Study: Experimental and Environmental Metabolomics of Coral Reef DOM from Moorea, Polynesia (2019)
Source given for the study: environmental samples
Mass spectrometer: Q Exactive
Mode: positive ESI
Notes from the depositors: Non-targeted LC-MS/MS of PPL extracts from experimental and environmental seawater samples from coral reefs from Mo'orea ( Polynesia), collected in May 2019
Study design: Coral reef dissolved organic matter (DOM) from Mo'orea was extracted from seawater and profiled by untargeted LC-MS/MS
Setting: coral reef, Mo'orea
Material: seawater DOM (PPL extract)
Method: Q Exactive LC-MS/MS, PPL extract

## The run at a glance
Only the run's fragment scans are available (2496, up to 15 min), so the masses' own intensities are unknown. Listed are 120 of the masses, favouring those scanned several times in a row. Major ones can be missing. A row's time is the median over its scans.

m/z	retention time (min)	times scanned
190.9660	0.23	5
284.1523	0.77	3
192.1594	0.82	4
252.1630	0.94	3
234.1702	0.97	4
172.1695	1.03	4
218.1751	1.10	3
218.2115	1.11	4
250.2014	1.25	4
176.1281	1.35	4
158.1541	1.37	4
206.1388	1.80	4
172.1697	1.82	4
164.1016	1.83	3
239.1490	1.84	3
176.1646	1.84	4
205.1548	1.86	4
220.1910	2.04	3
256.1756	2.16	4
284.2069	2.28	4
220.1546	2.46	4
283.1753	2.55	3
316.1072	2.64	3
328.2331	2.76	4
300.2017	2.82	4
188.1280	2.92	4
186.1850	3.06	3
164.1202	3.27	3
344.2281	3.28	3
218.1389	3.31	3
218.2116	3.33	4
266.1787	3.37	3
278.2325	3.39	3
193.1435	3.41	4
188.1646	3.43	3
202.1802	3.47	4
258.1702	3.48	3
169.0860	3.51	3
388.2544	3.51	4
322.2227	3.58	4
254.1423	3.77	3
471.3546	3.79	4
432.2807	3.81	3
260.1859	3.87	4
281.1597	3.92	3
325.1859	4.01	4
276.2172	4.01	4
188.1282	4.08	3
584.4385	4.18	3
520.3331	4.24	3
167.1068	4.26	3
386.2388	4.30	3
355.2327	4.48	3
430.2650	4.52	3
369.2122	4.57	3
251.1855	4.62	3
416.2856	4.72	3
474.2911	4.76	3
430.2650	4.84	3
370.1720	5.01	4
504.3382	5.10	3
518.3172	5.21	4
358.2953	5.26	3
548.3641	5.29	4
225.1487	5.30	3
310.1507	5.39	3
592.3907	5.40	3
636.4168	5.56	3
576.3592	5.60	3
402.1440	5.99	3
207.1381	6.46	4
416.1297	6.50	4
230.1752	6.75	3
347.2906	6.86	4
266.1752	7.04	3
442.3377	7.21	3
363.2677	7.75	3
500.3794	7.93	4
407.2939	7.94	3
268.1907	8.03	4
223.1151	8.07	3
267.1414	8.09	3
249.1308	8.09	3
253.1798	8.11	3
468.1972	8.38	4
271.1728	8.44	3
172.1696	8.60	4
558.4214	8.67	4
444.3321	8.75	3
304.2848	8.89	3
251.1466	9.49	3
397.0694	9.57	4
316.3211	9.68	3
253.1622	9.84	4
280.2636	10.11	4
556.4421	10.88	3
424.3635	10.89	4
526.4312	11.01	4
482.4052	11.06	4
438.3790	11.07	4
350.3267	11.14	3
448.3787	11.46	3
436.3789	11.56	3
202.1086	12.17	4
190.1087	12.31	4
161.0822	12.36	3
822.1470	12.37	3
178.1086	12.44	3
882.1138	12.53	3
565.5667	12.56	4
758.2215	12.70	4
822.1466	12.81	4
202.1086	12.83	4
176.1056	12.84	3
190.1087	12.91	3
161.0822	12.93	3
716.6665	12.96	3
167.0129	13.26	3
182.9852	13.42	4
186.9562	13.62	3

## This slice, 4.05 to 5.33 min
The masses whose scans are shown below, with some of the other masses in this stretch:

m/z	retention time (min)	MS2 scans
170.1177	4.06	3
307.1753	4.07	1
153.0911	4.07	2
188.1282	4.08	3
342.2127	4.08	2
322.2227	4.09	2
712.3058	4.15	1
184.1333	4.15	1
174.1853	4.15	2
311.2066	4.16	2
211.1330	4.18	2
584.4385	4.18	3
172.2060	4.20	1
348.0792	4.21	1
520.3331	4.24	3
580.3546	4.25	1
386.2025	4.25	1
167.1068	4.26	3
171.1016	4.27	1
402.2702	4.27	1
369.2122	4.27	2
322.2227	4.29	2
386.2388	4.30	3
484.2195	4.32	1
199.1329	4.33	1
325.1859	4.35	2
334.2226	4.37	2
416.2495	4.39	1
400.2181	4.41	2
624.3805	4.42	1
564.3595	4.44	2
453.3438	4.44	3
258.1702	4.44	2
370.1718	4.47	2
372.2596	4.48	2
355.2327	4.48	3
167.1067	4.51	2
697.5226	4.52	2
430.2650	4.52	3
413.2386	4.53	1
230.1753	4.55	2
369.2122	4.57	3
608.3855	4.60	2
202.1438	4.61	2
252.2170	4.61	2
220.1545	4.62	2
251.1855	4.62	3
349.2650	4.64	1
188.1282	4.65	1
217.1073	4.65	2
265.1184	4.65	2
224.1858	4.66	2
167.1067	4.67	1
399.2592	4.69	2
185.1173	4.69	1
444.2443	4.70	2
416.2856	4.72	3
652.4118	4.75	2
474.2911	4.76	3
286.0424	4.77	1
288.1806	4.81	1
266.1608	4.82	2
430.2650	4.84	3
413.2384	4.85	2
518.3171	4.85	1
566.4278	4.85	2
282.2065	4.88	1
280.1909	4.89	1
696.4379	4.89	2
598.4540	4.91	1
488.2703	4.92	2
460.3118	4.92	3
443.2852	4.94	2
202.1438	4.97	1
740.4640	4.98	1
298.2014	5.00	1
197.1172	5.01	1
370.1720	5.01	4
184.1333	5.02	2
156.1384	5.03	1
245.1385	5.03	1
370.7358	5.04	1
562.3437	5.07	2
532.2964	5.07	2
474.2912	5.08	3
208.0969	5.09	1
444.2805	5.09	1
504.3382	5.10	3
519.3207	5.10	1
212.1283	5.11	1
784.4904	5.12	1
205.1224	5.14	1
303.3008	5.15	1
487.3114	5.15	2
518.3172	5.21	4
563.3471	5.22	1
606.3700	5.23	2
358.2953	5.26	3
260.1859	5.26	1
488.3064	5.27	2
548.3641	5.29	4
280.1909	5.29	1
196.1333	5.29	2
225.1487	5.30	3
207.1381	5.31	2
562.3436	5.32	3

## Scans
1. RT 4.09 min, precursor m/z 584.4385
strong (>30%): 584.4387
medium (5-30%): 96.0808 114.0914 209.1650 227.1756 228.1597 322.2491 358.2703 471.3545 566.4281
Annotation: [M+H]+ of C30H57N5O6, probably NCCCCCC(=O)NCCCCCC(=O)NCCCCCC(=O)NCCCCCC(=O)NCCCCCC(=O)O. Class: Fatty Acyls.
Candidates for C30H57N5O6 [M+H]+, with the chance of each: NCCCCCC(=O)NCCCCCC(=O)NCCCCCC(=O)NCCCCCC(=O)NCCCCCC(=O)O, p=0.80; not listed, p=0.20
Peak formulas, by exact mass: m/z 584.4387 precursor; m/z 566.4281 C30H56N5O5+; m/z 471.3545 C24H47N4O5+ (piece *NCCCCCC(=O)NCCCCCC(=O)NCCCCCC(=O)NCCCCCC(=O)O); m/z 358.2703 C18H36N3O4+ (piece *NCCCCCC(=O)NCCCCCC(=O)NCCCCCC(=O)O); m/z 322.2491 C18H32N3O2+; m/z 228.1597 C12H22NO3+ (piece *CCCCCC(=O)NCCCCCC(=O)O); m/z 227.1756 C12H23N2O2+ (piece *C(=O)CCCCCNC(=O)CCCCCN); m/z 209.1650 C12H21N2O+; m/z 114.0914 C6H12NO+ (piece *C(=O)CCCCCN); m/z 96.0808 C6H10N+

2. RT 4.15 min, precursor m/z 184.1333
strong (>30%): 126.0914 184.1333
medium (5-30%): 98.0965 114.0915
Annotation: Ion C10H18NO2+, likely [M+H]+ of C10H17NO2; structure open.
Candidates for C10H17NO2 [M+H]+, with the chance of each: 1-(3-oxobutyl)azepan-2-one, CC(=O)CCN1CCCCCC1=O, p=0.32; not listed, p=0.68
Peak formulas, by exact mass: m/z 184.1333 precursor; m/z 126.0914 C7H12NO+; m/z 114.0915 C6H12NO+; m/z 98.0965 C6H12N+

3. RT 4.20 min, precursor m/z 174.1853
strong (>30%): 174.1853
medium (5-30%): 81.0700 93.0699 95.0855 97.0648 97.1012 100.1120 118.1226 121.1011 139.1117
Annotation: Ion C10H24NO+, likely [M+H]+ of C10H23NO; structure open.

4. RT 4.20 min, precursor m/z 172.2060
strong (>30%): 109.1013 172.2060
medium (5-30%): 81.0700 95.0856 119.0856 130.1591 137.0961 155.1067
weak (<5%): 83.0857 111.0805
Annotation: Ion C11H26N+, likely [M+H]+ of C11H25N; structure open. Much of the strong signal is not assigned to this ion.

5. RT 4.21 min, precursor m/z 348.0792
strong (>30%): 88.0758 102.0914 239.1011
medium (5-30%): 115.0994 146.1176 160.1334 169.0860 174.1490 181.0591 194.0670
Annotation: Small ions: 169.0860 C9H13O3+, 146.1176 C7H16NO2+, 102.0914 C5H12NO+, 88.0758 C4H10NO+.

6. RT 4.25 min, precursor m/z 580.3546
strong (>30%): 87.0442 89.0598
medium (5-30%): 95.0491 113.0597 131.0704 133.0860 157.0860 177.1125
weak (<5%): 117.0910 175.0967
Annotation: Best ion formula, uncertain: C24H54NO14+. Class: Organooxygen compounds.
Candidates for C24H50O14 [M+NH4]+, with the chance of each: OCCOCCOCCOCCOCCOCCOCCOCCOCCOCCOCCOCCOO, p=0.20; OCCOCCOCCOCCOCCOCCOOCCOCCOCCOCCOCCOCCO, p=0.04; not listed, p=0.76
Peak formulas, by exact mass: m/z 177.1125 C8H17O4+; m/z 175.0967 C8H15O4+; m/z 157.0860 C8H13O3+; m/z 133.0860 C6H13O3+; m/z 131.0704 C6H11O3+; m/z 117.0910 C6H13O2+; m/z 113.0597 C6H9O2+; m/z 95.0491 C6H7O+; m/z 89.0598 C4H9O2+; m/z 87.0442 C4H7O2+

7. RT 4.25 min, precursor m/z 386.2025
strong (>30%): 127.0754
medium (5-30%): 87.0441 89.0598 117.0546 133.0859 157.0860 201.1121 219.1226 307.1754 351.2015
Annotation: Best ion formula, uncertain: C15H32NO10+.
Peak formulas, by exact mass: m/z 307.1754 C14H27O7+; m/z 219.1226 C10H19O5+; m/z 201.1121 C10H17O4+; m/z 157.0860 C8H13O3+; m/z 133.0859 C6H13O3+; m/z 127.0754 C7H11O2+; m/z 117.0546 C5H9O3+; m/z 89.0598 C4H9O2+; m/z 87.0441 C4H7O2+

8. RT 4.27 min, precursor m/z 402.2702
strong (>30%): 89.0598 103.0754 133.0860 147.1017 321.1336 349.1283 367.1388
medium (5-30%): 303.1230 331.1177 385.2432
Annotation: [M+NH4]+ of C17H36O9; a weak lead is COCCOCCOCCOCCOCCOCCOCCOCCO or something close to it.
Candidates for C17H36O9 [M+NH4]+, with the chance of each: COCCOCCOCCOCCOCCOCCOCCOCCO, p=0.35; not listed, p=0.65
Peak formulas, by exact mass: m/z 385.2432 C17H37O9+; m/z 147.1017 C7H15O3+; m/z 133.0860 C6H13O3+; m/z 103.0754 C5H11O2+; m/z 89.0598 C4H9O2+

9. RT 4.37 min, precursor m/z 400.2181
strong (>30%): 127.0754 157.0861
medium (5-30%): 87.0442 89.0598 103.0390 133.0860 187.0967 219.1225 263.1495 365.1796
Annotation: Ion C16H34NO10+, likely [M+NH4]+ of C16H30O10; structure open.
Peak formulas, by exact mass: m/z 263.1495 C12H23O6+; m/z 219.1225 C10H19O5+; m/z 187.0967 C9H15O4+; m/z 157.0861 C8H13O3+; m/z 133.0860 C6H13O3+; m/z 127.0754 C7H11O2+; m/z 103.0390 C4H7O3+; m/z 89.0598 C4H9O2+; m/z 87.0442 C4H7O2+

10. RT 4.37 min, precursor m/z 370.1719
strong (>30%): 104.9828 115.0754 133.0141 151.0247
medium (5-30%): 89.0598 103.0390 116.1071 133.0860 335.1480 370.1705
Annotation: Small ions: 133.0860 C6H13O3+, 116.1071 C6H14NO+, 115.0754 C6H11O2+, 103.0390 C4H7O3+, 89.0598 C4H9O2+. Commonly read as 133.0860 (polyethylene glycol unit), 89.0598 (polyethylene glycol unit), though other structures fit.

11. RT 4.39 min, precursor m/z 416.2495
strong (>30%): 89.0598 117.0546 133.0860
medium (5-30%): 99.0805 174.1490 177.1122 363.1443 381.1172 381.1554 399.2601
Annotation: [M+NH4]+ of C17H34O10; a weak lead is COC(=O)COCCOCCOCCOCCOCCOCCOCCO or something close to it. Class: Carboxylic acids and derivatives.
Candidates for C17H34O10 [M+NH4]+, with the chance of each: COC(=O)COCCOCCOCCOCCOCCOCCOCCO, p=0.38; not listed, p=0.62
Peak formulas, by exact mass: m/z 177.1122 C8H17O4+; m/z 174.1490 C9H20NO2+; m/z 133.0860 C6H13O3+; m/z 117.0546 C5H9O3+; m/z 99.0805 C6H11O+; m/z 89.0598 C4H9O2+

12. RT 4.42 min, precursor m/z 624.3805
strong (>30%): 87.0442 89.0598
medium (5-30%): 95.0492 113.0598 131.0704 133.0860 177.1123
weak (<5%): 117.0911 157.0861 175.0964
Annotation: Best ion formula, uncertain: C26H58NO15+. This ion alone may not settle the call.
Peak formulas, by exact mass: m/z 177.1123 C8H17O4+; m/z 157.0861 C8H13O3+; m/z 133.0860 C6H13O3+; m/z 131.0704 C6H11O3+; m/z 117.0911 C6H13O2+; m/z 113.0598 C6H9O2+; m/z 95.0492 C6H7O+; m/z 89.0598 C4H9O2+; m/z 87.0442 C4H7O2+

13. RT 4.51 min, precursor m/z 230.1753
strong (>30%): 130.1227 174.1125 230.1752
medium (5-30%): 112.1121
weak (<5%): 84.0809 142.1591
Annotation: [M+H]+ of C12H23NO3, probably Icaridin, CCC(C)OC(=O)N1CCCCC1CCO. Class: Piperidines.
Candidates for C12H23NO3 [M+H]+, with the chance of each: Icaridin, CCC(C)OC(=O)N1CCCCC1CCO, p=0.81; not listed, p=0.19
Peak formulas, by exact mass: m/z 230.1752 precursor; m/z 174.1125 C8H16NO3+ (piece *OC(=O)N1CCCCC1CCO); m/z 142.1591 C9H20N+; m/z 130.1227 C7H16NO+ (piece *N1CCCCC1CCO); m/z 112.1121 C7H14N+

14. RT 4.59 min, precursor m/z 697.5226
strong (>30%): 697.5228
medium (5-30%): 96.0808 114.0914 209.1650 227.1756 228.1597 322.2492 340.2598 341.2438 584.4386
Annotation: [M+H]+ of C36H68N6O7, probably NCCCCCC(=O)NCCCCCC(=O)NCCCCCC(=O)NCCCCCC(=O)NCCCCCC(=O)NCCCCCC(=O)O.
Candidates for C36H68N6O7 [M+H]+, with the chance of each: NCCCCCC(=O)NCCCCCC(=O)NCCCCCC(=O)NCCCCCC(=O)NCCCCCC(=O)NCCCCCC(=O)O, p=0.79; not listed, p=0.21
Peak formulas, by exact mass: m/z 697.5228 precursor; m/z 584.4386 C30H58N5O6+; m/z 341.2438 C18H33N2O4+ (piece *CCCCCC(=O)NCCCCCC(=O)NCCCCCC(=O)O); m/z 340.2598 C18H34N3O3+ (piece *C(=O)CCCCCNC(=O)CCCCCNC(=O)CCCCCN); m/z 322.2492 C18H32N3O2+; m/z 228.1597 C12H22NO3+ (piece *CCCCCC(=O)NCCCCCC(=O)O); m/z 227.1756 C12H23N2O2+ (piece *C(=O)CCCCCNC(=O)CCCCCN); m/z 209.1650 C12H21N2O+; m/z 114.0914 C6H12NO+ (piece *C(=O)CCCCCN); m/z 96.0808 C6H10N+

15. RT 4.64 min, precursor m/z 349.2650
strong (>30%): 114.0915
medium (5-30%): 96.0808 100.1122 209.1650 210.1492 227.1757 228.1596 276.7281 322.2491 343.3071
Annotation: Small ions: 114.0915 C6H12NO+, 100.1122 C6H14N+, 96.0808 C6H10N+.

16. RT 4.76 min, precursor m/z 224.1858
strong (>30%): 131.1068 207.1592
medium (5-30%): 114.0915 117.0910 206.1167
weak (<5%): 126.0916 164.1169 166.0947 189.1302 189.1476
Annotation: Ion C10H26NO4+, likely [M+NH4]+ of C10H22O4; structure open. Class: Organooxygen compounds.
Candidates for C10H22O4 [M+NH4]+, with the chance of each: COCC(C)OCC(C)OCC(C)O, p=0.08; 3-[3-(3-methoxypropoxy)propoxy]propan-1-ol, COCCCOCCCOCCCO, p=0.07; 1-[1-(2-methoxypropoxy)propan-2-yloxy]propan-2-ol, COC(C)COCC(C)OCC(C)O, p=0.07; 1-[2-(2-methoxypropoxy)propoxy]propan-2-ol, COC(C)COC(C)COCC(C)O, p=0.03; not listed, p=0.75
Peak formulas, by exact mass: m/z 207.1592 C10H23O4+; m/z 131.1068 C7H15O2+; m/z 117.0910 C6H13O2+

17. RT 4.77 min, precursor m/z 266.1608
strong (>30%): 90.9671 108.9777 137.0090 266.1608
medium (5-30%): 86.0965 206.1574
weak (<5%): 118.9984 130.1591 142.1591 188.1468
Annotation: Best ion formula, uncertain: C12H28NOS2+.
Peak formulas, by exact mass: m/z 266.1608 precursor; m/z 206.1574 C10H24NOS+; m/z 137.0090 C4H9OS2+; m/z 108.9777 C2H5OS2+; m/z 90.9671 C2H3S2+; m/z 86.0965 C5H12N+

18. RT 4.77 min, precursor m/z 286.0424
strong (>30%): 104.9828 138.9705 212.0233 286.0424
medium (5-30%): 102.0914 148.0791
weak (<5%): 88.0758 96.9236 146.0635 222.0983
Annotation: Unassigned.

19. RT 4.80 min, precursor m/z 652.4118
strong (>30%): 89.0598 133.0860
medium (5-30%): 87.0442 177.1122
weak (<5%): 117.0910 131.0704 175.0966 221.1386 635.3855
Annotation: Tentative: HO-PEG14-OH (C28H58O15, [M+NH4]+), OCCOCCOCCOCCOCCOCCOCCOCCOCCOCCOCCOCCOCCOCCO, or a close isomer.
Peak formulas, by exact mass: m/z 635.3855 C28H59O15+; m/z 221.1386 C10H21O5+; m/z 177.1122 C8H17O4+; m/z 175.0966 C8H15O4+; m/z 133.0860 C6H13O3+; m/z 131.0704 C6H11O3+; m/z 117.0910 C6H13O2+; m/z 89.0598 C4H9O2+; m/z 87.0442 C4H7O2+

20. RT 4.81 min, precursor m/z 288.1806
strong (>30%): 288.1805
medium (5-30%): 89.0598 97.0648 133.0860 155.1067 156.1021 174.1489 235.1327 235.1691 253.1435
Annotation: Composition C14H26NO5+; not identified further.
Peak formulas, by exact mass: m/z 288.1805 precursor; m/z 253.1435 C14H21O4+; m/z 235.1327 C14H19O3+; m/z 174.1489 C9H20NO2+; m/z 156.1021 C8H14NO2+; m/z 155.1067 C9H15O2+; m/z 133.0860 C6H13O3+; m/z 97.0648 C6H9O+; m/z 89.0598 C4H9O2+

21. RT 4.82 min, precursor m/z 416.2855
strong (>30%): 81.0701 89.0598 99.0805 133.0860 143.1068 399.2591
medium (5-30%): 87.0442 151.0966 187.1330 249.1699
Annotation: Ion C18H42NO9+, likely [M+NH4]+ of C18H38O9; structure open. Class: Organooxygen compounds.
Peak formulas, by exact mass: m/z 399.2591 C18H39O9+; m/z 187.1330 C10H19O3+; m/z 151.0966 C6H15O4+; m/z 143.1068 C8H15O2+; m/z 133.0860 C6H13O3+; m/z 99.0805 C6H11O+; m/z 89.0598 C4H9O2+; m/z 87.0442 C4H7O2+; m/z 81.0701 C6H9+

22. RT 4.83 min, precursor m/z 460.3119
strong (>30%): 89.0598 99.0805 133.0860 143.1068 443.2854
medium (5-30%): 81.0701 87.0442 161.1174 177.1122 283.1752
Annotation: Ion C20H46NO10+, likely [M+NH4]+ of C20H42O10; structure open. Class: Organooxygen compounds.
Peak formulas, by exact mass: m/z 443.2854 C20H43O10+; m/z 283.1752 C12H27O7+; m/z 177.1122 C8H17O4+; m/z 161.1174 C8H17O3+; m/z 143.1068 C8H15O2+; m/z 133.0860 C6H13O3+; m/z 99.0805 C6H11O+; m/z 89.0598 C4H9O2+; m/z 87.0442 C4H7O2+; m/z 81.0701 C6H9+

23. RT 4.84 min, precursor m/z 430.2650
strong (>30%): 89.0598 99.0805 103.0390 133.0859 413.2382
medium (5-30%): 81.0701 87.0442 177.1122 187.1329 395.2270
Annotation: Ion C18H40NO10+, likely [M+NH4]+ of C18H36O10; structure open.
Peak formulas, by exact mass: m/z 413.2382 C18H37O10+; m/z 395.2270 C18H35O9+; m/z 187.1329 C10H19O3+; m/z 177.1122 C8H17O4+; m/z 133.0859 C6H13O3+; m/z 103.0390 C4H7O3+; m/z 99.0805 C6H11O+; m/z 89.0598 C4H9O2+; m/z 87.0442 C4H7O2+; m/z 81.0701 C6H9+

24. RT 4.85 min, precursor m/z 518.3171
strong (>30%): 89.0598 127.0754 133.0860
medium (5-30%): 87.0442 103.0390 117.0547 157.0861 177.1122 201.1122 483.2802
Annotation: Ion C22H48NO12+, likely [M+NH4]+ of C22H44O12; structure open.
Peak formulas, by exact mass: m/z 483.2802 C22H43O11+; m/z 201.1122 C10H17O4+; m/z 177.1122 C8H17O4+; m/z 157.0861 C8H13O3+; m/z 133.0860 C6H13O3+; m/z 127.0754 C7H11O2+; m/z 117.0547 C5H9O3+; m/z 103.0390 C4H7O3+; m/z 89.0598 C4H9O2+; m/z 87.0442 C4H7O2+

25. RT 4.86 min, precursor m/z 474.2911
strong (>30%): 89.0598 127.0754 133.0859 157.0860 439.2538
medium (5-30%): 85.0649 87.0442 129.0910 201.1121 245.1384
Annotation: Ion C20H44NO11+, likely [M+NH4]+ of C20H40O11; structure open.
Peak formulas, by exact mass: m/z 439.2538 C20H39O10+; m/z 245.1384 C12H21O5+; m/z 201.1121 C10H17O4+; m/z 157.0860 C8H13O3+; m/z 133.0859 C6H13O3+; m/z 129.0910 C7H13O2+; m/z 127.0754 C7H11O2+; m/z 89.0598 C4H9O2+; m/z 87.0442 C4H7O2+; m/z 85.0649 C5H9O+

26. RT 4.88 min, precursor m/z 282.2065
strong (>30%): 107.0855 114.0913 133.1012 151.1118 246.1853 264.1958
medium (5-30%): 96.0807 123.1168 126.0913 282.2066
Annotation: Composition C16H28NO3+; not identified further.
Peak formulas, by exact mass: m/z 282.2066 precursor; m/z 264.1958 C16H26NO2+; m/z 246.1853 C16H24NO+; m/z 151.1118 C10H15O+; m/z 133.1012 C10H13+; m/z 126.0913 C7H12NO+; m/z 123.1168 C9H15+; m/z 114.0913 C6H12NO+; m/z 107.0855 C8H11+; m/z 96.0807 C6H10N+

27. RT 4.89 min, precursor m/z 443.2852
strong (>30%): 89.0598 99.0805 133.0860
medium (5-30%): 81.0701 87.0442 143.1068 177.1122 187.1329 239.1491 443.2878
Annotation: Comes out with scan 22, and the two masses fit one molecule, C20H42O10, as [M+NH4]+ there and [M+H]+ here. So this ion is probably C20H43O10+.
Peak formulas, by exact mass: m/z 443.2878 precursor; m/z 239.1491 C10H23O6+; m/z 187.1329 C10H19O3+; m/z 177.1122 C8H17O4+; m/z 143.1068 C8H15O2+; m/z 133.0860 C6H13O3+; m/z 99.0805 C6H11O+; m/z 89.0598 C4H9O2+; m/z 87.0442 C4H7O2+; m/z 81.0701 C6H9+

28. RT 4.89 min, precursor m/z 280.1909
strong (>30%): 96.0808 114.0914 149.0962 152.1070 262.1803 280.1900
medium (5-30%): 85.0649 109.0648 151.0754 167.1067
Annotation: Composition C16H26NO3+; not identified further.
Peak formulas, by exact mass: m/z 280.1900 precursor; m/z 262.1803 C16H24NO2+; m/z 167.1067 C10H15O2+; m/z 152.1070 C9H14NO+; m/z 151.0754 C9H11O2+; m/z 149.0962 C10H13O+; m/z 114.0914 C6H12NO+; m/z 109.0648 C7H9O+; m/z 96.0808 C6H10N+; m/z 85.0649 C5H9O+

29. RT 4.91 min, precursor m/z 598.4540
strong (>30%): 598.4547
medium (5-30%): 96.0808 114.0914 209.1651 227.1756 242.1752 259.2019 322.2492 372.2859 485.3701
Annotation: Ion C31H60N5O6+, likely [M+H]+ of C31H59N5O6; structure open.
Candidates for C31H59N5O6 [M+H]+, with the chance of each: COC(=O)CCCCCNC(=O)CCCCCNC(=O)CCCCCNC(=O)CCCCCNC(=O)CCCCCN (in silico), p=0.18; not listed, p=0.82
Peak formulas, by exact mass: m/z 598.4547 precursor; m/z 485.3701 C25H49N4O5+; m/z 372.2859 C19H38N3O4+; m/z 322.2492 C18H32N3O2+; m/z 259.2019 C13H27N2O3+; m/z 242.1752 C13H24NO3+; m/z 227.1756 C12H23N2O2+; m/z 209.1651 C12H21N2O+; m/z 114.0914 C6H12NO+; m/z 96.0808 C6H10N+

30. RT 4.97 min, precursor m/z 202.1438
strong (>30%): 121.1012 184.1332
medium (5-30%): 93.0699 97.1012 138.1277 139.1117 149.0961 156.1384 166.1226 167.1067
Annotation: Tentatively 10-amino-10-oxodecanoic acid, NC(=O)CCCCCCCCC(=O)O (C10H19NO3, [M+H]+). Class: Fatty Acyls.
Candidates for C10H19NO3 [M+H]+, with the chance of each: 10-amino-10-oxodecanoic acid, NC(=O)CCCCCCCCC(=O)O, p=0.62; 8-amino-3,6-dimethyl-8-oxooctanoic acid, CC(CCC(C)CC(=O)O)CC(N)=O, p=0.08; not listed, p=0.30
Peak formulas, by exact mass: m/z 184.1332 C10H18NO2+; m/z 167.1067 C10H15O2+; m/z 166.1226 C10H16NO+; m/z 156.1384 C9H18NO+; m/z 149.0961 C10H13O+; m/z 139.1117 C9H15O+; m/z 138.1277 C9H16N+; m/z 121.1012 C9H13+; m/z 97.1012 C7H13+; m/z 93.0699 C7H9+

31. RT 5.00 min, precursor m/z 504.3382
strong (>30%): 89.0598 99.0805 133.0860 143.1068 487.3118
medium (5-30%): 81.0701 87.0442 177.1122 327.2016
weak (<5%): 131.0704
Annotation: Ion C22H50NO11+, likely [M+NH4]+ of C22H46O11; structure open. Class: Organooxygen compounds.
Peak formulas, by exact mass: m/z 487.3118 C22H47O11+; m/z 327.2016 C14H31O8+; m/z 177.1122 C8H17O4+; m/z 143.1068 C8H15O2+; m/z 133.0860 C6H13O3+; m/z 131.0704 C6H11O3+; m/z 99.0805 C6H11O+; m/z 89.0598 C4H9O2+; m/z 87.0442 C4H7O2+; m/z 81.0701 C6H9+

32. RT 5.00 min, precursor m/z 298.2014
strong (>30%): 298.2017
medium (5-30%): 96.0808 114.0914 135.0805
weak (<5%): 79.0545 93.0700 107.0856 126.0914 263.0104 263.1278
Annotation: Composition C16H28NO4+; not identified further.
Peak formulas, by exact mass: m/z 298.2017 precursor; m/z 135.0805 C9H11O+; m/z 126.0914 C7H12NO+; m/z 114.0914 C6H12NO+; m/z 107.0856 C8H11+; m/z 96.0808 C6H10N+; m/z 93.0700 C7H9+; m/z 79.0545 C6H7+

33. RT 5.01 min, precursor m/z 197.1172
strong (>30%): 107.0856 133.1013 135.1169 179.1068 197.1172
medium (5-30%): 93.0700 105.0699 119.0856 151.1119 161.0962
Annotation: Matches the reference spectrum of Loliolide. Formula C11H16O3, ion [M+H]+, structure CC1(C)CC(O)CC2(C)OC(=O)C=C12. Compound class: Organoheterocyclic compounds / Benzofurans.
Peak formulas, by exact mass: m/z 197.1172 precursor; m/z 179.1068 C11H15O2+; m/z 161.0962 C11H13O+; m/z 151.1119 C10H15O+; m/z 135.1169 C10H15+; m/z 133.1013 C10H13+; m/z 119.0856 C9H11+; m/z 107.0856 C8H11+; m/z 105.0699 C8H9+; m/z 93.0700 C7H9+

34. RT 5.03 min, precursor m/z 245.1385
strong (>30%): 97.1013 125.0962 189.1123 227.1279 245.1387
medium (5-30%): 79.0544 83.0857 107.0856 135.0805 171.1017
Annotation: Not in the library, but it fragments like Diethyl 2-methyl-3-oxosuccinate (CCOC(=O)C(=O)C(C)C(=O)OCC) offset by +42.0470 = +C3H6. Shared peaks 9, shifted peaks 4. Likely C12H20O5, observed as [M+H]+. The formula is firmer than the structure.
Peak formulas, by exact mass: m/z 245.1387 precursor; m/z 189.1123 C9H17O4+; m/z 171.1017 C9H15O3+; m/z 135.0805 C9H11O+; m/z 125.0962 C8H13O+; m/z 107.0856 C8H11+; m/z 97.1013 C7H13+; m/z 83.0857 C6H11+; m/z 79.0544 C6H7+

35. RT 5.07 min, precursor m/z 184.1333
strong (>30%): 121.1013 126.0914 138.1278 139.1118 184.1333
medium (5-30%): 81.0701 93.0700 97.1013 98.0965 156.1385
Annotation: Appears at about the same time as scan 30, and the two masses fit one molecule, C10H19NO3, as [M+H]+ there and [M+H-H2O]+ here. The ion is then C10H18NO2+.
Peak formulas, by exact mass: m/z 184.1333 precursor; m/z 156.1385 C9H18NO+; m/z 139.1118 C9H15O+; m/z 138.1278 C9H16N+; m/z 126.0914 C7H12NO+; m/z 121.1013 C9H13+; m/z 98.0965 C6H12N+; m/z 97.1013 C7H13+; m/z 93.0700 C7H9+; m/z 81.0701 C6H9+

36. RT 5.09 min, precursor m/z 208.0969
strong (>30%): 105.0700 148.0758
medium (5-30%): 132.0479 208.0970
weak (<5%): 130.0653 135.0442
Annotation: Ion C11H14NO3+, likely [M+H]+ of C11H13NO3; structure open.
Candidates for C11H13NO3 [M+H]+, with the chance of each: methyl 2-oxo-2-(2-phenylethylamino)acetate, COC(=O)C(=O)NCCc1ccccc1, p=0.22; 3-oxo-3-(2-phenylethylamino)propanoic acid, O=C(O)CC(=O)NCCc1ccccc1 (in silico), p=0.14; not listed, p=0.64
Peak formulas, by exact mass: m/z 208.0970 precursor; m/z 148.0758 C9H10NO+; m/z 105.0700 C8H9+

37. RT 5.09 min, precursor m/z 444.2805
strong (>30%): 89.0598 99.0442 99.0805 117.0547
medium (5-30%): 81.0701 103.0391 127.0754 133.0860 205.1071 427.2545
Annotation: Composition C19H42NO10+; not identified further.
Peak formulas, by exact mass: m/z 427.2545 C19H39O10+; m/z 205.1071 C9H17O5+; m/z 133.0860 C6H13O3+; m/z 127.0754 C7H11O2+; m/z 117.0547 C5H9O3+; m/z 103.0391 C4H7O3+; m/z 99.0805 C6H11O+; m/z 99.0442 C5H7O2+; m/z 89.0598 C4H9O2+; m/z 81.0701 C6H9+

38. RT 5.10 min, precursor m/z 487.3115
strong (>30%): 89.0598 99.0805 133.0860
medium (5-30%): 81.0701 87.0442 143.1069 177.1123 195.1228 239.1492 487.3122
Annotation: Comes out with scan 31, and together they fit one molecule, C22H46O11, as [M+NH4]+ there and [M+H]+ here. That would make the ion C22H47O11+.
Peak formulas, by exact mass: m/z 487.3122 precursor; m/z 239.1492 C10H23O6+; m/z 195.1228 C8H19O5+; m/z 177.1123 C8H17O4+; m/z 143.1069 C8H15O2+; m/z 133.0860 C6H13O3+; m/z 99.0805 C6H11O+; m/z 89.0598 C4H9O2+; m/z 87.0442 C4H7O2+; m/z 81.0701 C6H9+

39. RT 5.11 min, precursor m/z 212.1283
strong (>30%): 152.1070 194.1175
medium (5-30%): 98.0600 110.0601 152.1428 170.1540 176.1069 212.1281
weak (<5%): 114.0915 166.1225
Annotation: Ion C11H18NO3+, likely [M+H]+ of C11H17NO3; structure open.
Candidates for C11H17NO3 [M+H]+, with the chance of each: 6-(pent-4-ynoylamino)hexanoic acid, C#CCCC(=O)NCCCCCC(=O)O, p=0.35; not listed, p=0.65
Peak formulas, by exact mass: m/z 212.1281 precursor; m/z 194.1175 C11H16NO2+; m/z 176.1069 C11H14NO+; m/z 166.1225 C10H16NO+; m/z 152.1070 C9H14NO+; m/z 110.0601 C6H8NO+; m/z 98.0600 C5H8NO+

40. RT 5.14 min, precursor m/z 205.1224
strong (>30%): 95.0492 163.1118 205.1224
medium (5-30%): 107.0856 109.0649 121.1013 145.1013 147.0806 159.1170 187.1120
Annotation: Composition C13H17O2+; not identified further.
Peak formulas, by exact mass: m/z 205.1224 precursor; m/z 187.1120 C13H15O+; m/z 163.1118 C11H15O+; m/z 159.1170 C12H15+; m/z 147.0806 C10H11O+; m/z 145.1013 C11H13+; m/z 121.1013 C9H13+; m/z 109.0649 C7H9O+; m/z 107.0856 C8H11+; m/z 95.0492 C6H7O+

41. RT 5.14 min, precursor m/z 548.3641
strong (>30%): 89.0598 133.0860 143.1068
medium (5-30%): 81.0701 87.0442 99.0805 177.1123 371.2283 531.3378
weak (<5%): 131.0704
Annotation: Ion C24H54NO12+, likely [M+NH4]+ of C24H50O12; structure open. Class: Organooxygen compounds.
Peak formulas, by exact mass: m/z 531.3378 C24H51O12+; m/z 371.2283 C16H35O9+; m/z 177.1123 C8H17O4+; m/z 143.1068 C8H15O2+; m/z 133.0860 C6H13O3+; m/z 131.0704 C6H11O3+; m/z 99.0805 C6H11O+; m/z 89.0598 C4H9O2+; m/z 87.0442 C4H7O2+; m/z 81.0701 C6H9+

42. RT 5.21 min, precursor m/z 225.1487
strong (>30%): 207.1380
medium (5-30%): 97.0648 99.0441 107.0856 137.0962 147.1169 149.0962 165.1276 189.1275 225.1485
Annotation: Composition C13H21O3+; not identified further.
Peak formulas, by exact mass: m/z 225.1485 precursor; m/z 207.1380 C13H19O2+; m/z 189.1275 C13H17O+; m/z 165.1276 C11H17O+; m/z 149.0962 C10H13O+; m/z 147.1169 C11H15+; m/z 137.0962 C9H13O+; m/z 107.0856 C8H11+; m/z 99.0441 C5H7O2+; m/z 97.0648 C6H9O+

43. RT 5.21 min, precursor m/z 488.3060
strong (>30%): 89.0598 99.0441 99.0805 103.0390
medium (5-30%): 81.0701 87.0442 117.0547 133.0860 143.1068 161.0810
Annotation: Ion C21H46NO11+, likely [M+NH4]+ of C21H42O11; structure open.
Peak formulas, by exact mass: m/z 161.0810 C7H13O4+; m/z 143.1068 C8H15O2+; m/z 133.0860 C6H13O3+; m/z 117.0547 C5H9O3+; m/z 103.0390 C4H7O3+; m/z 99.0805 C6H11O+; m/z 99.0441 C5H7O2+; m/z 89.0598 C4H9O2+; m/z 87.0442 C4H7O2+; m/z 81.0701 C6H9+

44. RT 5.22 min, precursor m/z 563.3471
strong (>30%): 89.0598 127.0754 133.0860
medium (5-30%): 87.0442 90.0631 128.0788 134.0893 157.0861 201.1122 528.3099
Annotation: Ion C24H52NO13+, likely [M+NH4]+ of C24H48O13; structure open. The selected precursor is its M+1 isotope peak.

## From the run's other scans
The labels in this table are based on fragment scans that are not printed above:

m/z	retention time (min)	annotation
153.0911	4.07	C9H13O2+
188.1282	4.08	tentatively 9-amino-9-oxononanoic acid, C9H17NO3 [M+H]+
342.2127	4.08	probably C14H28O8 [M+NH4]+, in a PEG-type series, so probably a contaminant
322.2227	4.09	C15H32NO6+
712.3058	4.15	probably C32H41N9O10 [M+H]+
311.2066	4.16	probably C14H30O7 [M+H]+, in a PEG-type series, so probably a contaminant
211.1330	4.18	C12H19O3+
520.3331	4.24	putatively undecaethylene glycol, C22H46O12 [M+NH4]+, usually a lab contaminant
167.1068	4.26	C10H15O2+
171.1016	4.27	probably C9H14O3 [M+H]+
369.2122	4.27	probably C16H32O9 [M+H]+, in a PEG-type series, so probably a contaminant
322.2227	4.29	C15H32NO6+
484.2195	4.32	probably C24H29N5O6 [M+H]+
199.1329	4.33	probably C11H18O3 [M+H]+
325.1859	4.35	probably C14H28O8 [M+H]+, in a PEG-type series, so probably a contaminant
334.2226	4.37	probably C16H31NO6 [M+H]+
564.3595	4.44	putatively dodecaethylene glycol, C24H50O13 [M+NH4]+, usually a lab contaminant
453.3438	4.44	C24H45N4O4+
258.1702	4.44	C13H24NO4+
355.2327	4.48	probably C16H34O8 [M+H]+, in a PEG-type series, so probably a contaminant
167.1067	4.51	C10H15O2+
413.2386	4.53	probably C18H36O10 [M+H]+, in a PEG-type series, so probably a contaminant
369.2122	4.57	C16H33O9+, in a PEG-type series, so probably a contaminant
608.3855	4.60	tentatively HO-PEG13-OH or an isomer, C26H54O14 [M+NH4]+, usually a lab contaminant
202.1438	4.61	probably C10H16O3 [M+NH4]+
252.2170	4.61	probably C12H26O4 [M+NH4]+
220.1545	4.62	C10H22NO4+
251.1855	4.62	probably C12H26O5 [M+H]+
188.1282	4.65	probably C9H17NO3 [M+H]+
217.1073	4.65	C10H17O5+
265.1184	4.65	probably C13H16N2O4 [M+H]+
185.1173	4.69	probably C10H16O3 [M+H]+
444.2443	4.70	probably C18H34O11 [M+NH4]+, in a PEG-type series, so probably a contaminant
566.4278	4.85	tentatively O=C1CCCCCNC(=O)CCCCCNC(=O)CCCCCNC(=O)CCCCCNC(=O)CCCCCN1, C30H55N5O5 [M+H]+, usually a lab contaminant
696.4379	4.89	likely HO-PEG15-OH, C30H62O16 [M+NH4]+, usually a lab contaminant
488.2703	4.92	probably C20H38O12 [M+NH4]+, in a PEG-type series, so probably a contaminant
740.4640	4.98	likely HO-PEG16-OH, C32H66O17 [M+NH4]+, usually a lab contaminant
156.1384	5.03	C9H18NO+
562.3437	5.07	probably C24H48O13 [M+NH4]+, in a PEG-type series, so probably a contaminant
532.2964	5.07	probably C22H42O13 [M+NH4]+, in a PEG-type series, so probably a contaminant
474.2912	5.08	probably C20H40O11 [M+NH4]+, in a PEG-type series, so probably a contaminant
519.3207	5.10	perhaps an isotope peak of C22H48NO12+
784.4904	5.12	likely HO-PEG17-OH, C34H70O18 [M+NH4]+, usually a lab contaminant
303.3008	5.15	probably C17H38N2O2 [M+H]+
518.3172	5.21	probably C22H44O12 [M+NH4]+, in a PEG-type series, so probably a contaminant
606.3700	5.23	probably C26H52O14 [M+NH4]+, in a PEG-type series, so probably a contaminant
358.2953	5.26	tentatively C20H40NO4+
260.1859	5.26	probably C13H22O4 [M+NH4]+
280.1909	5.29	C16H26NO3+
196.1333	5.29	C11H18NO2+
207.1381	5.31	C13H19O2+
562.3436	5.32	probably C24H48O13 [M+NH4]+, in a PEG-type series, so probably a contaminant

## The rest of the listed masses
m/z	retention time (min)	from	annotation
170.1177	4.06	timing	probably [M+H-H2O]+ of the molecule that gives 188.1282 (tentatively 9-amino-9-oxononanoic acid)
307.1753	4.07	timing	probably [M+H-H2O]+ of the molecule that gives 342.2127 (C14H28O8), in a PEG-type series, so probably a contaminant
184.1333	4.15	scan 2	probably C10H17NO2 [M+H]+
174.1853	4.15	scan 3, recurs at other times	probably C10H23NO [M+H]+ (perhaps background, or a peak's tail)
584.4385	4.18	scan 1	likely NCCCCCC(=O)NCCCCCC(=O)NCCCCCC(=O)NCCCCCC(=O)NCCCCCC(=O)O, C30H57N5O6 [M+H]+, usually a lab contaminant
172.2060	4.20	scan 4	probably C11H25N [M+H]+ (the spectrum may be mixed)
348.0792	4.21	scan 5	unassigned
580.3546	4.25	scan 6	tentatively C24H54NO14+, in a PEG-type series, so probably a contaminant
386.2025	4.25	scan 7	tentatively C15H32NO10+
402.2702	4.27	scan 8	tentatively COCCOCCOCCOCCOCCOCCOCCOCCO or an isomer, C17H36O9 [M+NH4]+, usually a lab contaminant
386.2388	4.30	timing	probably [M+NH4]+ of the molecule that gives 369.2122 (C16H32O9), in a PEG-type series, so probably a contaminant
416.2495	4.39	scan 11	tentatively COC(=O)COCCOCCOCCOCCOCCOCCOCCO or an isomer, C17H34O10 [M+NH4]+, usually a lab contaminant
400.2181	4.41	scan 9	probably C16H30O10 [M+NH4]+, in a PEG-type series, so probably a contaminant
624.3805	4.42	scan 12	tentatively C26H58NO15+, in a PEG-type series, so probably a contaminant
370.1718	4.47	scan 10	unassigned
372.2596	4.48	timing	probably [M+NH4]+ of the molecule that gives 355.2327 (C16H34O8), in a PEG-type series, so probably a contaminant
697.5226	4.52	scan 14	likely NCCCCCC(=O)NCCCCCC(=O)NCCCCCC(=O)NCCCCCC(=O)NCCCCCC(=O)NCCCCCC(=O)O, C36H68N6O7 [M+H]+, usually a lab contaminant
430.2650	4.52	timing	probably [M+NH4]+ of the molecule that gives 413.2386 (C18H36O10), in a PEG-type series, so probably a contaminant
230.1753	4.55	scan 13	likely Icaridin, C12H23NO3 [M+H]+
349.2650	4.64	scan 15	unassigned
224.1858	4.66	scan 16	probably C10H22O4 [M+NH4]+
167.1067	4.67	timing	probably [M+H-H2O]+ of the molecule that gives 185.1173 (C10H16O3)
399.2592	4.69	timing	probably [M+H]+ of the molecule that gives 416.2856 (C18H38O9), in a PEG-type series, so probably a contaminant
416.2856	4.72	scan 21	probably C18H38O9 [M+NH4]+, in a PEG-type series, so probably a contaminant
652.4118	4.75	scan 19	tentatively HO-PEG14-OH or an isomer, C28H58O15 [M+NH4]+, usually a lab contaminant
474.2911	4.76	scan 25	probably C20H40O11 [M+NH4]+, in a PEG-type series, so probably a contaminant
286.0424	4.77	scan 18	unassigned
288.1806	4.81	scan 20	C14H26NO5+
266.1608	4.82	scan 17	tentatively C12H28NOS2+
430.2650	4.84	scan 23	probably C18H36O10 [M+NH4]+, in a PEG-type series, so probably a contaminant
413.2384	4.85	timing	probably [M+H]+ of the molecule that gives 430.2650 (C18H36O10), in a PEG-type series, so probably a contaminant
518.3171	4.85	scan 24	probably C22H44O12 [M+NH4]+, in a PEG-type series, so probably a contaminant
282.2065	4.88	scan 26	C16H28NO3+
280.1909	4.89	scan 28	C16H26NO3+
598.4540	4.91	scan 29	probably C31H59N5O6 [M+H]+
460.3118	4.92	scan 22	probably C20H42O10 [M+NH4]+, in a PEG-type series, so probably a contaminant
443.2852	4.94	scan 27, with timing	probably [M+H]+ of the molecule that gives 460.3118 (C20H42O10), in a PEG-type series, so probably a contaminant
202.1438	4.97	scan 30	tentatively 10-amino-10-oxodecanoic acid, C10H19NO3 [M+H]+
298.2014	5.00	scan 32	C16H28NO4+
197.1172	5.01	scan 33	putatively Loliolide, C11H16O3 [M+H]+
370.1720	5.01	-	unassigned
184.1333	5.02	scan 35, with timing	probably [M+H-H2O]+ of the molecule that gives 202.1438 (tentatively 10-amino-10-oxodecanoic acid)
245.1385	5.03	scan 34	probably C12H20O5 [M+H]+
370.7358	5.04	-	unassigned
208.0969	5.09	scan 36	probably C11H13NO3 [M+H]+
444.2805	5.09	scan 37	C19H42NO10+, in a PEG-type series, so probably a contaminant
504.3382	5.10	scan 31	probably C22H46O11 [M+NH4]+, in a PEG-type series, so probably a contaminant
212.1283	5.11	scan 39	probably C11H17NO3 [M+H]+
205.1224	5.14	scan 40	C13H17O2+
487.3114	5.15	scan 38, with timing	probably [M+H]+ of the molecule that gives 504.3382 (C22H46O11), in a PEG-type series, so probably a contaminant
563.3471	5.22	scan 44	perhaps an isotope peak of C24H52NO13+
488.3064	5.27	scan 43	probably C21H42O11 [M+NH4]+, in a PEG-type series, so probably a contaminant
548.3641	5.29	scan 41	probably C24H50O12 [M+NH4]+, in a PEG-type series, so probably a contaminant
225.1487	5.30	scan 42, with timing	probably [M+H-H2O]+ of the molecule that gives 260.1859 (C13H22O4)

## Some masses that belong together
- At 4.08 min, 2 masses probably come from one molecule, tentatively 9-amino-9-oxononanoic acid (C9H17NO3): 188.1282 [M+H]+ and 170.1177 [M+H-H2O]+.
- At 4.08 min, 2 masses probably come from one molecule, C14H28O8, in a PEG-type series, so probably a contaminant: 342.2127 [M+NH4]+ and 307.1753 [M+H-H2O]+.
- At 4.27 min, 2 masses probably come from one molecule, C16H32O9, in a PEG-type series, so probably a contaminant: 369.2122 [M+H]+ and 386.2388 [M+NH4]+.
- At 4.48 min, 2 masses probably come from one molecule, C16H34O8, in a PEG-type series, so probably a contaminant: 355.2327 [M+H]+ and 372.2596 [M+NH4]+.
- At 4.53 min, 2 masses probably come from one molecule, C18H36O10, in a PEG-type series, so probably a contaminant: 413.2386 [M+H]+ and 430.2650 [M+NH4]+.
- At 4.69 min, 2 masses probably come from one molecule, C10H16O3: 185.1173 [M+H]+ and 167.1067 [M+H-H2O]+.
- At 4.72 min, 2 masses probably come from one molecule, C18H38O9, in a PEG-type series, so probably a contaminant: 416.2856 [M+NH4]+ and 399.2592 [M+H]+.
- At 4.84 min, 2 masses probably come from one molecule, C18H36O10, in a PEG-type series, so probably a contaminant: 430.2650 [M+NH4]+ and 413.2384 [M+H]+.
- At 4.92 min, 2 masses probably come from one molecule, C20H42O10, in a PEG-type series, so probably a contaminant: 460.3118 [M+NH4]+ and 443.2852 [M+H]+.
- At 4.97 min, 2 masses probably come from one molecule, tentatively 10-amino-10-oxodecanoic acid (C10H19NO3): 202.1438 [M+H]+ and 184.1333 [M+H-H2O]+.
- At 5.10 min, 2 masses probably come from one molecule, C22H46O11, in a PEG-type series, so probably a contaminant: 504.3382 [M+NH4]+ and 487.3114 [M+H]+.
- At 5.26 min, 2 masses probably come from one molecule, C13H22O4: 260.1859 [M+NH4]+ and 225.1487 [M+H-H2O]+.